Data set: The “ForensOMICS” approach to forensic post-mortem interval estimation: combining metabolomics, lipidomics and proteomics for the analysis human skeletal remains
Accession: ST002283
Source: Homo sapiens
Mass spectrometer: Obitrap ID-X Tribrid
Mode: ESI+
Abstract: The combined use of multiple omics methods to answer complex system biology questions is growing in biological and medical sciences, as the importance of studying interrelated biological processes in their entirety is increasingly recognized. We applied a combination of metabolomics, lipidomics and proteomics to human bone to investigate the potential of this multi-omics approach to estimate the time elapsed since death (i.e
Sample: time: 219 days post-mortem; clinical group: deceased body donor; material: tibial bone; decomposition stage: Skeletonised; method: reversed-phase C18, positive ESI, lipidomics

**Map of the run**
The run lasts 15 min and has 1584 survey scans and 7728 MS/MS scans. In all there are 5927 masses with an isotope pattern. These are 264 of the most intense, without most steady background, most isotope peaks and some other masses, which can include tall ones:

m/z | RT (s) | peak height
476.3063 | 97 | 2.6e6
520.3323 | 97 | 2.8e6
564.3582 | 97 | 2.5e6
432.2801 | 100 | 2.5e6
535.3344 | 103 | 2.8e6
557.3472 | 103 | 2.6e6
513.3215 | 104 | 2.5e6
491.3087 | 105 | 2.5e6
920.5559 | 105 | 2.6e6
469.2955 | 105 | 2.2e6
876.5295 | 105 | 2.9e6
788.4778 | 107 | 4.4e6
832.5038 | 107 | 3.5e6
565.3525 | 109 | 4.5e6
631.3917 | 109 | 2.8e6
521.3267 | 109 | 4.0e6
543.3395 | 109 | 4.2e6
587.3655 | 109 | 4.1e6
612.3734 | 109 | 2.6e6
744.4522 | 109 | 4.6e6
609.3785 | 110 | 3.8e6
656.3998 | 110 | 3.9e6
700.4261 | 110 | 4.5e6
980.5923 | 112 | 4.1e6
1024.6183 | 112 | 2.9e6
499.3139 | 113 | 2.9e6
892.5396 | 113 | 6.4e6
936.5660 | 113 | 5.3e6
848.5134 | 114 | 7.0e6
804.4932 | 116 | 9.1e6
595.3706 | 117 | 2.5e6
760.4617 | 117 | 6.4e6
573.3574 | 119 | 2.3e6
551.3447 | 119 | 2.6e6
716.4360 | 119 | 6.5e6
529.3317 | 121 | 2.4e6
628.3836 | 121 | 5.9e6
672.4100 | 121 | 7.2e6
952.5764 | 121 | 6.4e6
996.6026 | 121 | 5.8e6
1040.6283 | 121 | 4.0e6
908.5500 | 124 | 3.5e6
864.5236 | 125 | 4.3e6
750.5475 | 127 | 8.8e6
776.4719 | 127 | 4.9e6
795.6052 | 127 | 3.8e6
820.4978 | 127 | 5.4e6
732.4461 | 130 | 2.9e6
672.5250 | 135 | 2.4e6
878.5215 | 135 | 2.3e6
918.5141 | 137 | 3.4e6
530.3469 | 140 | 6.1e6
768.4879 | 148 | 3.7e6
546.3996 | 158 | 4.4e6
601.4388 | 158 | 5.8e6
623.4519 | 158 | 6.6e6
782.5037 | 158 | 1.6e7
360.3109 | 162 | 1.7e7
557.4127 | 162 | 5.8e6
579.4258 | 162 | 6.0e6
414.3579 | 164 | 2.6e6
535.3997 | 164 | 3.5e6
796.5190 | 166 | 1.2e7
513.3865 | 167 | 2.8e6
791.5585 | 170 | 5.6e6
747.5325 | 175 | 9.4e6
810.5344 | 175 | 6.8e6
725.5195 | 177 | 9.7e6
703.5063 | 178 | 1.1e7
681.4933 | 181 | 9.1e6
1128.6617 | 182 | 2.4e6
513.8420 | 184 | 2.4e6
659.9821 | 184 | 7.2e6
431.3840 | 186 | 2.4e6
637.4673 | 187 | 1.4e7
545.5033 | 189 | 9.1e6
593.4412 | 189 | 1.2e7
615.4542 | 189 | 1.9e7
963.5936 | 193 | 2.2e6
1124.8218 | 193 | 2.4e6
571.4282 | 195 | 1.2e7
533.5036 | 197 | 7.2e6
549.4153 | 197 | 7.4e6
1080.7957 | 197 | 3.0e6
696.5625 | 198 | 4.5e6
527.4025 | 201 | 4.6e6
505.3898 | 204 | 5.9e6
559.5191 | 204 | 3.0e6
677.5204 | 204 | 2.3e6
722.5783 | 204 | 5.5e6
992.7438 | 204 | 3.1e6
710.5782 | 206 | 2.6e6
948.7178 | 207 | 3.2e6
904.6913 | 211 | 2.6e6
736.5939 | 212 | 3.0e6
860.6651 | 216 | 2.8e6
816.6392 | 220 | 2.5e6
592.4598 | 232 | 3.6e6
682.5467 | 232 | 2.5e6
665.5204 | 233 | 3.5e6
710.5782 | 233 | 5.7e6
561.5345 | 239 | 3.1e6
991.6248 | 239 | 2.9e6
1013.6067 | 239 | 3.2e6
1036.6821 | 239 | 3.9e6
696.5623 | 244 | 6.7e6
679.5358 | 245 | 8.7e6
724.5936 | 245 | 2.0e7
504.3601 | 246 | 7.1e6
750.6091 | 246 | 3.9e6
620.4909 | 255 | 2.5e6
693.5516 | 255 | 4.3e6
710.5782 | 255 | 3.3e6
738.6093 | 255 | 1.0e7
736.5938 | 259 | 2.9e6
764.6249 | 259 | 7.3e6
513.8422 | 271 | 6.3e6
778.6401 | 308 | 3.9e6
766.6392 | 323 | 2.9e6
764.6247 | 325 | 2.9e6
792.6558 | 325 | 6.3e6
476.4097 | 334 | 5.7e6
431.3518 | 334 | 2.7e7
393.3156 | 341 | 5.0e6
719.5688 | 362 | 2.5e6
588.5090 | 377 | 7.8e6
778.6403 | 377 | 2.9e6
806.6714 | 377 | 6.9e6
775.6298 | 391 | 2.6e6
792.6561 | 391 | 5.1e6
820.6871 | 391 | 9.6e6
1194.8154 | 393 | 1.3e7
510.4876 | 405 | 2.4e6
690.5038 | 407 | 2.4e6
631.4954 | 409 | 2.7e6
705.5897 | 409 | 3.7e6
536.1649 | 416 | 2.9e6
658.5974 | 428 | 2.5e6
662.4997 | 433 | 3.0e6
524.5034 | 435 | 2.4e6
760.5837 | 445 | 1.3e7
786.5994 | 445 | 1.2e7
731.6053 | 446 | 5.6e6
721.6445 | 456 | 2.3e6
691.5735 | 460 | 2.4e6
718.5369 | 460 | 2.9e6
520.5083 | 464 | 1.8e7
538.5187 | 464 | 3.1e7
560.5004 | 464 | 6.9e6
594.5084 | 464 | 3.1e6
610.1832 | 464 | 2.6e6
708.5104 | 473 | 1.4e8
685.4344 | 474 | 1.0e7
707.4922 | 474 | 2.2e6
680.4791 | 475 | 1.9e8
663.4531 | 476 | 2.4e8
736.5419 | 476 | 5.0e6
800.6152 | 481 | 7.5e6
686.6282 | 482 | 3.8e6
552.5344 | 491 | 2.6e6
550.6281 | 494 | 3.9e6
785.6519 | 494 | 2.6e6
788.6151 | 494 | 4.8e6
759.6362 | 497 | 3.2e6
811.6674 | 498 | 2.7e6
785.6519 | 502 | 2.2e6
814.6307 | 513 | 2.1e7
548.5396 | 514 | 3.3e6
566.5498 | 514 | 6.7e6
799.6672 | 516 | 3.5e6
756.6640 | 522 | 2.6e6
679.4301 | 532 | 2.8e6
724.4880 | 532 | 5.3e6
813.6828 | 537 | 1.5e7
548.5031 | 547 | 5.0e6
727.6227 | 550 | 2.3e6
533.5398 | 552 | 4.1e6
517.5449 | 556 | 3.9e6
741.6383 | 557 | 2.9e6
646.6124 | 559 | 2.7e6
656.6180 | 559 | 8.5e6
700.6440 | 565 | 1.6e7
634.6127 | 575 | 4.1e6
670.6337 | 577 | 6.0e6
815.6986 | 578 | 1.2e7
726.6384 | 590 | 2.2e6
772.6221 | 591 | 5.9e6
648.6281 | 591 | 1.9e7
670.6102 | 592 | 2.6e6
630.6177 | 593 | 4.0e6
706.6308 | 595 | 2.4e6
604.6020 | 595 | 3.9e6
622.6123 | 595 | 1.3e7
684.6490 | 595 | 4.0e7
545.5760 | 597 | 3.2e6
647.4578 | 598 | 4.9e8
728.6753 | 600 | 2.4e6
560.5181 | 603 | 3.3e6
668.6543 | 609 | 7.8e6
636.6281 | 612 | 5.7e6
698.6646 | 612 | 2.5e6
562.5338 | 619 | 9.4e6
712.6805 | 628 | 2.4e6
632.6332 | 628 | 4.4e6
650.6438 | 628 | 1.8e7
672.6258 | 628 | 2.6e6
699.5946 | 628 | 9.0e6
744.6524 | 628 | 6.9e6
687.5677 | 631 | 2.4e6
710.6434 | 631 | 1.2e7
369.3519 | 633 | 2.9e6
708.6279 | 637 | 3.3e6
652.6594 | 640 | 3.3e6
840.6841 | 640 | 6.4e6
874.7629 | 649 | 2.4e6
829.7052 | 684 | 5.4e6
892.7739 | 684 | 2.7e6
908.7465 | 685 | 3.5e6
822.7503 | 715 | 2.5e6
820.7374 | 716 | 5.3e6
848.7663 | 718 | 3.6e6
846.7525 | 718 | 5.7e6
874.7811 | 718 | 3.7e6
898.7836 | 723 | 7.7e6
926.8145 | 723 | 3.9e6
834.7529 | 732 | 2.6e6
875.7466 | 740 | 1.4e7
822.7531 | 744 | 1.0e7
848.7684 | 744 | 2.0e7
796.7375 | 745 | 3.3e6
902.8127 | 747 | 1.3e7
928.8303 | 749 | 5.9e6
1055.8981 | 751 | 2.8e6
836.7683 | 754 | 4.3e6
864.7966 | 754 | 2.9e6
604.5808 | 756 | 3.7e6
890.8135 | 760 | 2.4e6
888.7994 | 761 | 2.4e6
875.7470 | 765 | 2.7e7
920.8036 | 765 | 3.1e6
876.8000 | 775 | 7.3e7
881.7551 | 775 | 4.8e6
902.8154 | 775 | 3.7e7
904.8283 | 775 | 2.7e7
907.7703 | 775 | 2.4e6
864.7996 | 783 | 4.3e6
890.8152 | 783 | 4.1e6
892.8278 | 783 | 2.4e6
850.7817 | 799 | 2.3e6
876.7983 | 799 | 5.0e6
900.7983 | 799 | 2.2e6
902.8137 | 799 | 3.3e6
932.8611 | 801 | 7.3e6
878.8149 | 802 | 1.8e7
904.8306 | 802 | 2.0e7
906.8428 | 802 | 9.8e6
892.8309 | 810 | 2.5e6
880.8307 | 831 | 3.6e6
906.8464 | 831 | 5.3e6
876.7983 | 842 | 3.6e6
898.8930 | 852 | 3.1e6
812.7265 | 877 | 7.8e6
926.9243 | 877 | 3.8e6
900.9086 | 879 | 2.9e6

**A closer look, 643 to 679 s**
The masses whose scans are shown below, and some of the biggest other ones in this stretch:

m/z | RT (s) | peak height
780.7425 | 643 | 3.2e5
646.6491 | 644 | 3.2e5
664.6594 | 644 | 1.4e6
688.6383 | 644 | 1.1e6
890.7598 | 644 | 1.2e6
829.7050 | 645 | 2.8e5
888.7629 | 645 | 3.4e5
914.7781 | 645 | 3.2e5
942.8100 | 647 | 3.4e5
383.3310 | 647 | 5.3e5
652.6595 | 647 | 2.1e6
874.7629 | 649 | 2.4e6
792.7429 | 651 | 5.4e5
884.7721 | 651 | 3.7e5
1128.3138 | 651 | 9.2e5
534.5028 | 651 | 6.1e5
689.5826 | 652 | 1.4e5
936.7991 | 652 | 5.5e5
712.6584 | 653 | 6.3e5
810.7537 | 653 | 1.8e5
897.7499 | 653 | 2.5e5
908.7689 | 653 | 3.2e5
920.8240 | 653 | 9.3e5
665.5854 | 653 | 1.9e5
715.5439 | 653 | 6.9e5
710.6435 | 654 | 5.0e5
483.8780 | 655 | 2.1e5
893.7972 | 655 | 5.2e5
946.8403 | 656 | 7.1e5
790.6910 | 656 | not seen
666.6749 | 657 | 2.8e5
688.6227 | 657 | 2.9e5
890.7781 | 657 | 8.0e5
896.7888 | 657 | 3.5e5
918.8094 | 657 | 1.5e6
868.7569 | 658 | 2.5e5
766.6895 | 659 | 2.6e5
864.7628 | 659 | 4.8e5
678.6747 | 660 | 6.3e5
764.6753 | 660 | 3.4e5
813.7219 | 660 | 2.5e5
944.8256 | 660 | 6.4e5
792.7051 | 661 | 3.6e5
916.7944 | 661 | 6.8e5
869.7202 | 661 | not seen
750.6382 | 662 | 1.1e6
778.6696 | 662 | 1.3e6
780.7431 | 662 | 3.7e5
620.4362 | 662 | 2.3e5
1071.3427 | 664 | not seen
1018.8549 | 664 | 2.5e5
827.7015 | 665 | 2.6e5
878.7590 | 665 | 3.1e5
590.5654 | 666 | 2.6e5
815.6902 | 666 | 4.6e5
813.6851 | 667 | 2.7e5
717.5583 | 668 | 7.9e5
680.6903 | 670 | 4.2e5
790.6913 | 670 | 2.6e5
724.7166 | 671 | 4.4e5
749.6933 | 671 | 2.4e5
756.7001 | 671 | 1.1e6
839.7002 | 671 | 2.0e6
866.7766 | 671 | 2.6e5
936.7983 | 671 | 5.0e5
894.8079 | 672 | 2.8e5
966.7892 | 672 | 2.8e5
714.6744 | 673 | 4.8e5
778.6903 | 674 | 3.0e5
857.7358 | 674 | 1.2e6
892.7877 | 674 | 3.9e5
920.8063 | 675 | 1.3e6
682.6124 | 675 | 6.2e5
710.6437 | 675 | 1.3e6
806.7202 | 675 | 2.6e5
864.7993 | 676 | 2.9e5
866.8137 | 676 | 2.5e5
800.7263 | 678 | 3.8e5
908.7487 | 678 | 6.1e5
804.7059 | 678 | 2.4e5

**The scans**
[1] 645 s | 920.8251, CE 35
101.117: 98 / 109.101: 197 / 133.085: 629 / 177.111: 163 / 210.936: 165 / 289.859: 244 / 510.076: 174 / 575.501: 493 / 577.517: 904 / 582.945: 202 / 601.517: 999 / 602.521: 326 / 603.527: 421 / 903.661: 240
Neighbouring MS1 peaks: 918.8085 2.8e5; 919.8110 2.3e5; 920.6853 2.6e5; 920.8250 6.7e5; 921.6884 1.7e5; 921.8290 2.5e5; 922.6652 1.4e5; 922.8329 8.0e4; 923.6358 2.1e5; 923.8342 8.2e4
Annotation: By mass alone: 109.101 C8H13+.

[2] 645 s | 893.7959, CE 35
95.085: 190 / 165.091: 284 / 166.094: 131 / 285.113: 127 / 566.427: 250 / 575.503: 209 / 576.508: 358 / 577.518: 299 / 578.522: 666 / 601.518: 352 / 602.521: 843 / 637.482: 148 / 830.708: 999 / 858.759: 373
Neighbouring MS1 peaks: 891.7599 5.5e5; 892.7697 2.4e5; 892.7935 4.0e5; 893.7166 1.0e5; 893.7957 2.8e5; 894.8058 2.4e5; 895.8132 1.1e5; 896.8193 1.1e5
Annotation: Composition C55H106NO7+; not identified further. The selected precursor is its M+1 isotope peak.

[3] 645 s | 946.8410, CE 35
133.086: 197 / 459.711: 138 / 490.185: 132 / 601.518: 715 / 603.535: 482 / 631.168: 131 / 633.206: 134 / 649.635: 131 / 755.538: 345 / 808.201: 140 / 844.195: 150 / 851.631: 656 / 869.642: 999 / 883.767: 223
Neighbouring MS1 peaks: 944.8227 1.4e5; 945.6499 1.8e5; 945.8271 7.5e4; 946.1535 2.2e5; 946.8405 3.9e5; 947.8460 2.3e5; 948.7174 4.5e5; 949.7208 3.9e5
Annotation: Ion formula probably C59H112NO7+. This scan alone may not settle the call. Much of the strong signal is not assigned to this ion.

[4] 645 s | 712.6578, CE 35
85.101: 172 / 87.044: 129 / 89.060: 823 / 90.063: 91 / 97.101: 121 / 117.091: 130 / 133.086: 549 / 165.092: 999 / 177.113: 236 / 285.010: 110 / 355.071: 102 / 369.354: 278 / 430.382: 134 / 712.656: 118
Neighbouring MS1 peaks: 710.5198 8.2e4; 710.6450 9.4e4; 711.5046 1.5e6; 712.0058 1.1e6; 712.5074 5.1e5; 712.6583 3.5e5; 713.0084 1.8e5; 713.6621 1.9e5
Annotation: By mass alone: 117.091 C6H13O2+, 97.101 C7H13+, 89.060 C4H9O2+, 87.044 C4H7O2+, 85.101 C6H13+. Possible markers: 89.060 (polyethylene glycol unit). The spectrum may be mixed.

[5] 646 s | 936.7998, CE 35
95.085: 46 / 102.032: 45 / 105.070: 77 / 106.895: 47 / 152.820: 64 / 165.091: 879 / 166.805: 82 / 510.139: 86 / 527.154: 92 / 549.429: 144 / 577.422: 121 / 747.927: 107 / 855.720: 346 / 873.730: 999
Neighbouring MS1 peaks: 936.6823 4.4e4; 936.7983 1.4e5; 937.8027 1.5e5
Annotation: Ion formula probably C60H106NO6+. Confidence 0.79.
Peak assignments: 95.085 C7H11+ | 105.070 C8H9+ | 165.091 C10H13O2+ | 549.429 C37H57O3+ | 855.720 C58H95O4+ | 873.730 C58H97O5+

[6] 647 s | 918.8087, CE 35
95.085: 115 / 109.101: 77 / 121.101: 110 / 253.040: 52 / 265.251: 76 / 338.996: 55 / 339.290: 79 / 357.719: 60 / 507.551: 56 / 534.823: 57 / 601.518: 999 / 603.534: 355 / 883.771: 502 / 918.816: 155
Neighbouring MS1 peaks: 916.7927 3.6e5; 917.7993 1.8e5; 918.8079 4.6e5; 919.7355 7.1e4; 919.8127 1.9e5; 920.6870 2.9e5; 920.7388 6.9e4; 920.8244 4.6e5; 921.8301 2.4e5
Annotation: Ion C57H108NO7+, likely [M+NH4]+ of C57H104O7; structure open. Confidence 0.89. Likely class: Glycerolipids.
Peak assignments: 95.085 C7H11+ | 109.101 C8H13+ | 121.101 C9H13+ | 601.518 C39H69O4+ | 603.534 C39H71O4+ | 883.771 C57H103O6+ (loss of H2O + NH3) | 918.816 C57H108NO7+ (precursor)

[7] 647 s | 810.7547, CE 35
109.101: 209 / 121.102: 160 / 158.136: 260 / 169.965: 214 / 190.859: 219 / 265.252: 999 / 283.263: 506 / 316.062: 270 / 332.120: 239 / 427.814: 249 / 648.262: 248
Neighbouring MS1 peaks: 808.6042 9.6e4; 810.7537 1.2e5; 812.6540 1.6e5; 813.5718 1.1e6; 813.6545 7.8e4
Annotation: Ion formula probably C50H100NO6+. Confidence 0.55.
Peak assignments: 109.101 C8H13+ | 121.102 C9H13+ | 265.252 C18H33O+ | 283.263 C18H35O2+
Ranked candidates for C50H96O6 [M+NH4]+: 0.10 dodecyl 9,10-di(decanoyloxy)octadecanoate, CCCCCCCCCCCCOC(=O)CCCCCCCC(OC(=O)CCCCCCCCC)C(CCCCCCCC)OC(=O)CCCCCCCCC | 0.04 octyl 9,10-di(dodecanoyloxy)octadecanoate, CCCCCCCCCCCC(=O)OC(CCCCCCCC)C(CCCCCCCC(=O)OCCCCCCCC)OC(=O)CCCCCCCCCCC | 0.86 something else

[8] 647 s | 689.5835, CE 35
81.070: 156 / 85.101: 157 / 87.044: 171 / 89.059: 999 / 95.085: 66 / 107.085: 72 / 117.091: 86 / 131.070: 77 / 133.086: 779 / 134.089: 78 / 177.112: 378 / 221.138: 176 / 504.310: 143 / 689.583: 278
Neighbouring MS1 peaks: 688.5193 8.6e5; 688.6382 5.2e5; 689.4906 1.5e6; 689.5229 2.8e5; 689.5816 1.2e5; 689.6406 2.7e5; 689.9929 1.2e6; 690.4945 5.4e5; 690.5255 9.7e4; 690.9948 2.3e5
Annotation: By mass alone: 131.070 C6H11O3+, 117.091 C6H13O2+, 107.085 C8H11+, 95.085 C7H11+, 89.059 C4H9O2+, 87.044 C4H7O2+, 85.101 C6H13+, 81.070 C6H9+. Possible markers: 89.059 (polyethylene glycol unit). The spectrum may be mixed.

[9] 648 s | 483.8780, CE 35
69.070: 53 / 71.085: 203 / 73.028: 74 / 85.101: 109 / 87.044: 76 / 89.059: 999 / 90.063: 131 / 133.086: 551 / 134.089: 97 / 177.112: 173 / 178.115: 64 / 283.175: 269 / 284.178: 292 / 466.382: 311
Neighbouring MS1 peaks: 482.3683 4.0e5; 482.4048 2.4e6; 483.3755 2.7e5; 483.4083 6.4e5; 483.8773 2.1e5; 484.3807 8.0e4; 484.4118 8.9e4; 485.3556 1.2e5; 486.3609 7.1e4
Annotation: By mass alone: 89.059 C4H9O2+, 87.044 C4H7O2+, 85.101 C6H13+, 73.028 C3H5O2+, 71.085 C5H11+, 69.070 C5H9+. Possible markers: 89.059 (polyethylene glycol unit). The spectrum may be mixed.

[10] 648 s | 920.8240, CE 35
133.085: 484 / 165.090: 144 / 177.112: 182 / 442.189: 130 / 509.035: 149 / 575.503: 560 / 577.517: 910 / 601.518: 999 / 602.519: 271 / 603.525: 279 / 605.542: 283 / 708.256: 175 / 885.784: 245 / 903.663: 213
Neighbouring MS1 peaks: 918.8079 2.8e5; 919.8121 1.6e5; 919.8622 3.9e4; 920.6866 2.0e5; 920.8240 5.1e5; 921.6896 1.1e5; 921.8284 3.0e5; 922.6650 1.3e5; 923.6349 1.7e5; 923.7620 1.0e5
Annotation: Ion formula probably C57H110NO7+.

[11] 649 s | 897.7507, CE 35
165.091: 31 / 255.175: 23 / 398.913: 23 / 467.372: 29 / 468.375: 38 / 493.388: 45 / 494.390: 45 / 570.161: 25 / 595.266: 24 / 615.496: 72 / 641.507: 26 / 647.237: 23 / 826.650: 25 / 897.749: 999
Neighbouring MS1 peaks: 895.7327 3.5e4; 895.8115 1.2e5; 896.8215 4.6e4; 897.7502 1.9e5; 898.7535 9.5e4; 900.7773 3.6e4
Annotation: Composition C55H102NaO7+; not identified further. This scan alone may not settle the call.

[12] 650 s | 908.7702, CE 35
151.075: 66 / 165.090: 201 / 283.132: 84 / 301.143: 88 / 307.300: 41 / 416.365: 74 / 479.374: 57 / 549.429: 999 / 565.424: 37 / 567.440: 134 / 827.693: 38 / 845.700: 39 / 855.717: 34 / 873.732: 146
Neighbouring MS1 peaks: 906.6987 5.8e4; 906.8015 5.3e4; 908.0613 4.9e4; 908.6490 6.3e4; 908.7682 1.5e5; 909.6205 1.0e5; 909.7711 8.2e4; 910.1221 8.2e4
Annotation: Ion formula probably C58H102NO6+. Confidence 0.84.
Peak assignments: 151.075 C9H11O2+ | 165.090 C10H13O2+ | 283.132 C18H19O3+ | 301.143 C18H21O4+ | 307.300 C21H39O+ | 549.429 C37H57O3+ | 567.440 C37H59O4+ | 873.732 C58H97O5+ (loss of H2O + NH3)

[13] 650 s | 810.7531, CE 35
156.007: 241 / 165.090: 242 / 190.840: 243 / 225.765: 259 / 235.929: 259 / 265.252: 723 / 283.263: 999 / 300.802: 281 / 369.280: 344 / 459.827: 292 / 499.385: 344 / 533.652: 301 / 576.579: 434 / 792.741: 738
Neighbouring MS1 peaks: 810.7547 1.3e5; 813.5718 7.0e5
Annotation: Composition C50H100NO6+; not identified further.

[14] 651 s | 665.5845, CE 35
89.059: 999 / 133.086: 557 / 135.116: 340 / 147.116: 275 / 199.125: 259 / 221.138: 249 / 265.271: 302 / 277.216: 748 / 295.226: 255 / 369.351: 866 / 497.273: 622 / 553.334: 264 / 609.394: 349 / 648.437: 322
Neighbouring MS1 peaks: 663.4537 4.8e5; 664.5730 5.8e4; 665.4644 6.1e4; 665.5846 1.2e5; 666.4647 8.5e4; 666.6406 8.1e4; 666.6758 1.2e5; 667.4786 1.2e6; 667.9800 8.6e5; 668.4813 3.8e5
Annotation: Ion C45H77O3+, likely [M+H]+ of C45H76O3; structure open. This scan alone may not settle the call. Confidence 0.82.
Peak assignments: 135.116 C10H15+ | 147.116 C11H15+ | 277.216 C18H29O2+ | 295.226 C18H31O3+ | 369.351 C27H45+

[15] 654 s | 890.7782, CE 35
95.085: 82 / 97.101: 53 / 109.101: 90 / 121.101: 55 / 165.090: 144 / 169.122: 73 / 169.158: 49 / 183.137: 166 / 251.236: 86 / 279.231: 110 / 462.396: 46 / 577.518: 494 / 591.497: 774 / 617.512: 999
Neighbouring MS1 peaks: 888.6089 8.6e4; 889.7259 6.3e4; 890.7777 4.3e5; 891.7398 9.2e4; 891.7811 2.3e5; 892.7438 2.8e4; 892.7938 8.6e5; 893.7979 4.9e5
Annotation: Ion C55H104NO7+, likely [M+NH4]+ of C55H100O7; structure open. Confidence 0.96. Likely class: Glycerolipids.
Peak assignments: 95.085 C7H11+ | 97.101 C7H13+ | 109.101 C8H13+ | 121.101 C9H13+ | 165.090 C10H13O2+ | 169.122 C10H17O2+ | 169.158 C11H21O+ | 183.137 C11H19O2+ | 251.236 C17H31O+ | 279.231 C18H31O2+ | 577.518 C37H69O4+ | 591.497 C37H67O5+ | 617.512 C39H69O5+

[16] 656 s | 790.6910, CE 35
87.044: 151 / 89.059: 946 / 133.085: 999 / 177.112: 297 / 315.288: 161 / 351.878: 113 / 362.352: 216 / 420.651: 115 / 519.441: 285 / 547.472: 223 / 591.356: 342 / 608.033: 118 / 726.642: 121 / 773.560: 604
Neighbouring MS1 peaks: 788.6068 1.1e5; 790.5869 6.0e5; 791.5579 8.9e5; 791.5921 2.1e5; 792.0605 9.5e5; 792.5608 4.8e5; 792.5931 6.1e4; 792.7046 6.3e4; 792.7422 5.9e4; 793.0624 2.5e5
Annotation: [M+NH4]+ of TG 46:3, C49H88O6 (rule-based lipid annotation).
Peak assignments: 87.044 C4H7O2+ | 315.288 C19H39O3+ | 519.441 C33H59O4+ | 547.472 C35H63O4+

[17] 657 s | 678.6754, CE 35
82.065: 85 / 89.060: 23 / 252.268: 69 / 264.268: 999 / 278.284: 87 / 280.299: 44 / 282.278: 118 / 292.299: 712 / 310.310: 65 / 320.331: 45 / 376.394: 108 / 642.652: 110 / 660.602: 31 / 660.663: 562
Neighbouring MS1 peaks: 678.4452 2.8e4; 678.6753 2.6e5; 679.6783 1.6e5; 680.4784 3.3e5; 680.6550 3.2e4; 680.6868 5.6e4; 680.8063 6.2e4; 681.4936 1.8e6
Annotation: Fragments are those of a ceramide. Mass fits Cer 44:1;O2, C44H87NO3, as [M+H]+. Only the total of carbons and double bonds is known.
Peak assignments: 82.065 C5H8N+ | 252.268 C17H34N+ | 264.268 C18H34N+ | 278.284 C19H36N+ | 280.299 C19H38N+ | 282.278 C18H36NO+ | 292.299 C20H38N+ | 310.310 C20H40NO+ | 320.331 C22H42N+ | 376.394 C26H50N+ | 642.652 C44H84NO+ (loss of 2 H2O) | 660.663 C44H86NO2+ (loss of H2O)

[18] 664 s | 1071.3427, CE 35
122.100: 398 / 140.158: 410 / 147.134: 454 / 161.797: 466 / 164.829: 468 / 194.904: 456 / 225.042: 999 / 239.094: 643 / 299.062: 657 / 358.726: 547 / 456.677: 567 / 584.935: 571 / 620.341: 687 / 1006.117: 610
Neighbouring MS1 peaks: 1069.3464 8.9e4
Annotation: Likely siloxane background ion. This scan alone may not settle the call. Confidence 0.93.

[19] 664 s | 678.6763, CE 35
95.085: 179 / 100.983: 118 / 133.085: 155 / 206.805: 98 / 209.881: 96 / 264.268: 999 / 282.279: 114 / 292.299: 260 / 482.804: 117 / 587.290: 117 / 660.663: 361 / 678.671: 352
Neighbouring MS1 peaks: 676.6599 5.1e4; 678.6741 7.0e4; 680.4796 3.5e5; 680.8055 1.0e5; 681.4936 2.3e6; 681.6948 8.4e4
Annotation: [M+H]+ of Cer 18:1;O2/26:0, C44H87NO3 (rule-based lipid annotation).
Peak assignments: 95.085 C7H11+ | 264.268 C18H34N+ | 282.279 C18H36NO+ | 292.299 C20H38N+ | 660.663 C44H86NO2+ (loss of H2O) | 678.671 C44H88NO3+ (precursor)

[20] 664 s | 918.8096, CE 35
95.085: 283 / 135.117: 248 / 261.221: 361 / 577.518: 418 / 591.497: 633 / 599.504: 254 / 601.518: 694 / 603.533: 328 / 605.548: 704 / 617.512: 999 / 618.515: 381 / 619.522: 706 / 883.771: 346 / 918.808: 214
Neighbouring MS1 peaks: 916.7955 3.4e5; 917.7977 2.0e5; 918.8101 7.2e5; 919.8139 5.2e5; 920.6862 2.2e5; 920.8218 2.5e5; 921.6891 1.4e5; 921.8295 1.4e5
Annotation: Ion formula probably C57H108NO7+.
Peak assignments: 95.085 C7H11+ | 135.117 C10H15+ | 261.221 C18H29O+ | 577.518 C37H69O4+ | 591.497 C37H67O5+ | 601.518 C39H69O4+ | 603.533 C39H71O4+ | 605.548 C39H73O4+ | 617.512 C39H69O5+ | 883.771 C57H103O6+ (loss of H2O + NH3) | 918.808 C57H108NO7+ (precursor)

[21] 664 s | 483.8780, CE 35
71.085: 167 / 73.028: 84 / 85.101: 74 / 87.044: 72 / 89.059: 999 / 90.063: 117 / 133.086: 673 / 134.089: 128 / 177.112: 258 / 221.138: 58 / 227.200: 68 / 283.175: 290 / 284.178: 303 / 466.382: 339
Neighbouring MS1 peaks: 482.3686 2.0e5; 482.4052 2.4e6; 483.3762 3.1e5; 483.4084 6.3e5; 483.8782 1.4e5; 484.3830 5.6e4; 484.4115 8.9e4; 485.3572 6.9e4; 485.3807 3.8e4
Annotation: By mass alone: 89.059 C4H9O2+, 87.044 C4H7O2+, 85.101 C6H13+, 73.028 C3H5O2+, 71.085 C5H11+. Possible markers: 89.059 (polyethylene glycol unit). The spectrum may be mixed.

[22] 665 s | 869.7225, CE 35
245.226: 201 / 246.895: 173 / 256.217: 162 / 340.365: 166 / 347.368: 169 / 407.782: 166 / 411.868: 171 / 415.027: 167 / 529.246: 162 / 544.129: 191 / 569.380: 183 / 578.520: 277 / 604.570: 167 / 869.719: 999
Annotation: Ion formula probably C53H98NaO7+. This scan alone may not settle the call.

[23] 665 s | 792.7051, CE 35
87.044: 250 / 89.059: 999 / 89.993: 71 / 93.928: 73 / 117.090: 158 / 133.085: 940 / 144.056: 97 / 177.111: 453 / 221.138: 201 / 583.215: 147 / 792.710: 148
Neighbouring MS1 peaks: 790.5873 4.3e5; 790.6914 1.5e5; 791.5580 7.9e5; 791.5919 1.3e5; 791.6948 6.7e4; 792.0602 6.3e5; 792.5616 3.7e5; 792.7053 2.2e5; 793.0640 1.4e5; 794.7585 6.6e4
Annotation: Ion formula probably C49H94NO6+. The spectrum may be mixed.
Peak assignments: 87.044 C4H7O2+ | 117.090 C6H13O2+ | 792.710 C49H94NO6+ (precursor)

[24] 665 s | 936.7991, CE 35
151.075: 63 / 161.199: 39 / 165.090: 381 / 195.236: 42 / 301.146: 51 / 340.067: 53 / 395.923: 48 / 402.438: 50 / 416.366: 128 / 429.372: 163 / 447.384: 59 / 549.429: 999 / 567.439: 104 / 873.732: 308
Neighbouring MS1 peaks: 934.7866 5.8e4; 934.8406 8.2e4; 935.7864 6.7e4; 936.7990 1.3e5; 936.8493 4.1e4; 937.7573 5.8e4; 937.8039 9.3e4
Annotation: Ion formula probably C60H106NO6+. Confidence 0.69.
Peak assignments: 151.075 C9H11O2+ | 165.090 C10H13O2+ | 429.372 C29H49O2+ | 447.384 C29H51O3+ | 549.429 C37H57O3+ | 567.439 C37H59O4+ | 873.732 C58H97O5+

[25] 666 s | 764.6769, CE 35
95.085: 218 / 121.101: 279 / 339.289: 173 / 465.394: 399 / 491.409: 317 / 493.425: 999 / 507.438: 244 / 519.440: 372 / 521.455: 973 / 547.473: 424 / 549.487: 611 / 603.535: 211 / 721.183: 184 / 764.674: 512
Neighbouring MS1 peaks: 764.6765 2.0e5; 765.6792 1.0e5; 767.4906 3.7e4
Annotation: [M+NH4]+ of TG 44:2, C47H86O6 (rule-based lipid annotation).
Peak assignments: 95.085 C7H11+ | 121.101 C9H13+ | 339.289 C21H39O3+ | 465.394 C29H53O4+ | 491.409 C31H55O4+ | 493.425 C31H57O4+ | 507.438 C32H59O4+ | 519.440 C33H59O4+ | 521.455 C33H61O4+ | 549.487 C35H65O4+ | 603.535 C39H71O4+ | 764.674 C47H90NO6+ (precursor)

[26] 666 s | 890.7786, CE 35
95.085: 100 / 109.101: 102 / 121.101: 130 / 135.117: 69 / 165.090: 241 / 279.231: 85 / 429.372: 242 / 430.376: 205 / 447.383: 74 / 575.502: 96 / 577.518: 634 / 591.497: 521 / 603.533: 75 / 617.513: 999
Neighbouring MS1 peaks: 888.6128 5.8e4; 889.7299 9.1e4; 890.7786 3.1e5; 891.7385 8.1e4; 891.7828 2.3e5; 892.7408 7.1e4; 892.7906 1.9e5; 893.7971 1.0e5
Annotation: Ion C55H104NO7+, likely [M+NH4]+ of C55H100O7; structure open. Confidence 0.95. Likely class: Glycerolipids.
Peak assignments: 95.085 C7H11+ | 109.101 C8H13+ | 121.101 C9H13+ | 135.117 C10H15+ | 165.090 C10H13O2+ | 279.231 C18H31O2+ | 429.372 C29H49O2+ | 447.383 C29H51O3+ | 575.502 C37H67O4+ | 577.518 C37H69O4+ | 591.497 C37H67O5+ | 603.533 C39H71O4+ | 617.513 C39H69O5+

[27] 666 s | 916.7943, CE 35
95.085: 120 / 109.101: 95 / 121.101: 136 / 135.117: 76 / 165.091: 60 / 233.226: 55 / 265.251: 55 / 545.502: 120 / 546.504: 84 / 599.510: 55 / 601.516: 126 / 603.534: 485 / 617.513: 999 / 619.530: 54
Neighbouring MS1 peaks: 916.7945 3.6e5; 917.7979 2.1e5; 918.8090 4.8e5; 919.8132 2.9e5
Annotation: Ion formula probably C57H106NO7+.
Peak assignments: 95.085 C7H11+ | 109.101 C8H13+ | 121.101 C9H13+ | 135.117 C10H15+ | 165.091 C10H13O2+ | 233.226 C17H29+ | 265.251 C18H33O+ | 601.516 C39H69O4+ | 603.534 C39H71O4+ | 617.513 C39H69O5+ | 619.530 C39H71O5+

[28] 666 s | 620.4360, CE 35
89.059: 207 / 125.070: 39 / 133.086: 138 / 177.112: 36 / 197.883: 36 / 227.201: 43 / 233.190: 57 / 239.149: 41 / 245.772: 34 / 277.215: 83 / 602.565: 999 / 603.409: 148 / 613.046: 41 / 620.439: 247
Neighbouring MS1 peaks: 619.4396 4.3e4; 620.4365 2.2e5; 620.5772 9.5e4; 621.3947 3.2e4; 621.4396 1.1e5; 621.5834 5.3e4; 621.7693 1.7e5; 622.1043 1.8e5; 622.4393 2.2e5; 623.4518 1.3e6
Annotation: Composition C32H62NO10+; not identified further.

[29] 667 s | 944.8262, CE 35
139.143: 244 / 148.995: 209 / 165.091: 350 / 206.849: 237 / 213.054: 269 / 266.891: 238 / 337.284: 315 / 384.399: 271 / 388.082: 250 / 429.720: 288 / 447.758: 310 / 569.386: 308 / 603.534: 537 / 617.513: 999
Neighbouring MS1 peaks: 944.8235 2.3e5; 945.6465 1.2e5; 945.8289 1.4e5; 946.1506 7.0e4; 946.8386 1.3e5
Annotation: Ion formula probably C59H110NO7+. This scan alone may not settle the call.

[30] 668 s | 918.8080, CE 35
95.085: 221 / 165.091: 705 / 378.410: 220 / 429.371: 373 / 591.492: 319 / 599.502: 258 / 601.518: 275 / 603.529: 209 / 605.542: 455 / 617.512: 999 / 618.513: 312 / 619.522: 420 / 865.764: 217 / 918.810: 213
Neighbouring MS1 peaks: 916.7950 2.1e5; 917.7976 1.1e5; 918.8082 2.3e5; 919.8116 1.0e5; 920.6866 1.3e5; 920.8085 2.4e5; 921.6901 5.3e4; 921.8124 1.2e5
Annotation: Ion formula probably C57H108NO7+. This scan alone may not settle the call. Confidence 0.72.
Peak assignments: 95.085 C7H11+ | 165.091 C10H13O2+ | 429.371 C29H49O2+ | 601.518 C39H69O4+ | 617.512 C39H69O5+ | 865.764 C57H101O5+ (loss of 2 H2O + NH3) | 918.810 C57H108NO7+ (precursor)

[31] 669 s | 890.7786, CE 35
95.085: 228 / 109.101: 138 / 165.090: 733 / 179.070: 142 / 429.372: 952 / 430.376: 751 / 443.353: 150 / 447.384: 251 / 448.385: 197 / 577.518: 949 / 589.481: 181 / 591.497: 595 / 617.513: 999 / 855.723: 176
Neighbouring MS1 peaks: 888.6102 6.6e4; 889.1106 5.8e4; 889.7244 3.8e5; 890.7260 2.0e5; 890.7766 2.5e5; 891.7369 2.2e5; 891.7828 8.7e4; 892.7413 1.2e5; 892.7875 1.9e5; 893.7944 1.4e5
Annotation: Composition C55H104NO7+; not identified further. Confidence 0.97. Likely class: Glycerolipids. This scan alone may not settle the call.
Peak assignments: 95.085 C7H11+ | 109.101 C8H13+ | 165.090 C10H13O2+ | 179.070 C10H11O3+ | 429.372 C29H49O2+ | 443.353 C32H45N+• | 447.384 C32H49N+• | 577.518 C37H69O4+ | 589.481 C37H65O5+ | 591.497 C37H67O5+ | 617.513 C39H69O5+

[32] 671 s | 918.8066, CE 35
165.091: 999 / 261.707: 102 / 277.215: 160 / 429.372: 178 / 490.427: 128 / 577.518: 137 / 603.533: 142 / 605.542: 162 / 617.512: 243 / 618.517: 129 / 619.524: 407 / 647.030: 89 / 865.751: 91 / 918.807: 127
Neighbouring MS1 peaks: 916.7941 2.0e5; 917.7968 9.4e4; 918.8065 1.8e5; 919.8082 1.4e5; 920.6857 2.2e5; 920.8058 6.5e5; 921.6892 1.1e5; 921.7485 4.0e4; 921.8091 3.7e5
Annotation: Ion formula probably C57H108NO7+.
Peak assignments: 165.091 C10H13O2+ | 277.215 C18H29O2+ | 429.372 C29H49O2+ | 577.518 C37H69O4+ | 603.533 C39H71O4+ | 617.512 C39H69O5+ | 918.807 C57H108NO7+ (precursor)

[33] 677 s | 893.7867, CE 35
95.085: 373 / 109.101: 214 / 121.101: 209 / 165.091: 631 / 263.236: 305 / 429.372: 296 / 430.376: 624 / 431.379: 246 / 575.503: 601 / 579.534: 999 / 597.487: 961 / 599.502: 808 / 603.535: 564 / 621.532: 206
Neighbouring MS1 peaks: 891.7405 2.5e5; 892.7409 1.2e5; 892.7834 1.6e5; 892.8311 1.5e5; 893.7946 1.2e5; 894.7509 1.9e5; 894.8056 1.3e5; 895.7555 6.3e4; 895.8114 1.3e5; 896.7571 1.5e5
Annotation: By mass alone: 165.091 C10H13O2+, 121.101 C9H13+, 109.101 C8H13+, 95.085 C7H11+.

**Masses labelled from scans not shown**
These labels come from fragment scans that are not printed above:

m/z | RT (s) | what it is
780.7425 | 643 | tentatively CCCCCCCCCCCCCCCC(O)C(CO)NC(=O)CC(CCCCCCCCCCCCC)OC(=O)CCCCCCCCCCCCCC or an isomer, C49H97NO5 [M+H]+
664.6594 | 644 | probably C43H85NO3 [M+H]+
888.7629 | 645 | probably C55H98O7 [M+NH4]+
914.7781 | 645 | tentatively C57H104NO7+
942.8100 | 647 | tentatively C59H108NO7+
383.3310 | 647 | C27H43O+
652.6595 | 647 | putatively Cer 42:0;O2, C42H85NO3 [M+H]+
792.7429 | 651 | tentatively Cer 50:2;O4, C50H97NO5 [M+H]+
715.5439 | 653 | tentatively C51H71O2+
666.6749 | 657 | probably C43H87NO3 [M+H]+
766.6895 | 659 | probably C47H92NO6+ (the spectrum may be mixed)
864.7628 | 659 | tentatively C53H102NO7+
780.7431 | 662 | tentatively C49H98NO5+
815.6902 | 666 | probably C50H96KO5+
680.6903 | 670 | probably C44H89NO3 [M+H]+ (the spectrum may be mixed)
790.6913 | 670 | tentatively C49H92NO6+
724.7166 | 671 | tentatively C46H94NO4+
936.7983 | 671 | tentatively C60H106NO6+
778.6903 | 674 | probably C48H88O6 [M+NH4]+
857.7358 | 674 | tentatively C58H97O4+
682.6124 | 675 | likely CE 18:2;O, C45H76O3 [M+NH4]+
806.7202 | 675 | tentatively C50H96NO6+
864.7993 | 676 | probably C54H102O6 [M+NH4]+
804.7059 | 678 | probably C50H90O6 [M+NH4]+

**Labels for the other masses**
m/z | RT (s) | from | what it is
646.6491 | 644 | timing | probably [M+H-H2O]+ of the molecule that gives 664.6594 (C43H85NO3)
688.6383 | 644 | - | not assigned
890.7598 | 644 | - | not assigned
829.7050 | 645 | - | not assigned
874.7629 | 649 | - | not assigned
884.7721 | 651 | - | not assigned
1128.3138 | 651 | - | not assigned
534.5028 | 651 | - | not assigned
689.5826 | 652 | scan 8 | not assigned
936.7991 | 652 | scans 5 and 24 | tentatively C60H106NO6+
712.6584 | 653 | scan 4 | not assigned
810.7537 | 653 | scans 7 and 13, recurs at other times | tentatively C50H100NO6+ (perhaps background, or a peak's tail)
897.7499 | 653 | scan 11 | probably C55H102NaO7+
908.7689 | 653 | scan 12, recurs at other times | tentatively C58H102NO6+ (perhaps background, or a peak's tail)
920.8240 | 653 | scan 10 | tentatively C57H110NO7+
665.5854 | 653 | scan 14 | probably C45H76O3 [M+H]+
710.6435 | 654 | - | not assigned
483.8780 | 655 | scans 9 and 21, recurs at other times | not assigned (perhaps background, or a peak's tail)
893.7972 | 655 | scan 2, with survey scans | probably an isotope peak of 892.7935
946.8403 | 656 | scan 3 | tentatively C59H112NO7+ (the spectrum may be mixed)
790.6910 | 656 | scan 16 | TG 46:3, C49H88O6 [M+NH4]+ (not in the survey scan, so doubtful)
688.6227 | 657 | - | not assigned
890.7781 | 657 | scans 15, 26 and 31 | probably C55H100O7 [M+NH4]+
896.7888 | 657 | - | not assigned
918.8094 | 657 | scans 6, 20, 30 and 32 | probably C57H104O7 [M+NH4]+
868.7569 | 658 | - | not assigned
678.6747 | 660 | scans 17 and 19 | Cer 44:1;O2, C44H87NO3 [M+H]+
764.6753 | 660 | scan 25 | TG 44:2, C47H86O6 [M+NH4]+
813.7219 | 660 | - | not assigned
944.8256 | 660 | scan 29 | tentatively C59H110NO7+
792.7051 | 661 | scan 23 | tentatively C49H94NO6+ (the spectrum may be mixed)
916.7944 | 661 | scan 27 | tentatively C57H106NO7+
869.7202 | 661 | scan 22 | tentatively C53H98NaO7+ (not in the survey scan, so doubtful)
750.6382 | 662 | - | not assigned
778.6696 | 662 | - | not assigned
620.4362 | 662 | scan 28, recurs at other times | probably C32H62NO10+ (perhaps background, or a peak's tail)
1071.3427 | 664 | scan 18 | probably a siloxane background ion (not in the survey scan, so doubtful)
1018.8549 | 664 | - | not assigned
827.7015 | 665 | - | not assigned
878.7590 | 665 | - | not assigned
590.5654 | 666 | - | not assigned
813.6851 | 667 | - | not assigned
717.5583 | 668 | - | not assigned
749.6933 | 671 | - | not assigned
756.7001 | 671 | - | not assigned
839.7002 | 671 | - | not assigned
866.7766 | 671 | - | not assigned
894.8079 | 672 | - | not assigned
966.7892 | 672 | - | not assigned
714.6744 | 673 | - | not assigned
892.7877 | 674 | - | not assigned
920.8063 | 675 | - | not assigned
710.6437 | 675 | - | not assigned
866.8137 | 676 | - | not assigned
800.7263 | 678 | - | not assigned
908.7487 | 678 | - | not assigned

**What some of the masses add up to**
- At 644 s, 2 masses probably come from one molecule, C43H85NO3: 664.6594 [M+H]+ and 646.6491 [M+H-H2O]+.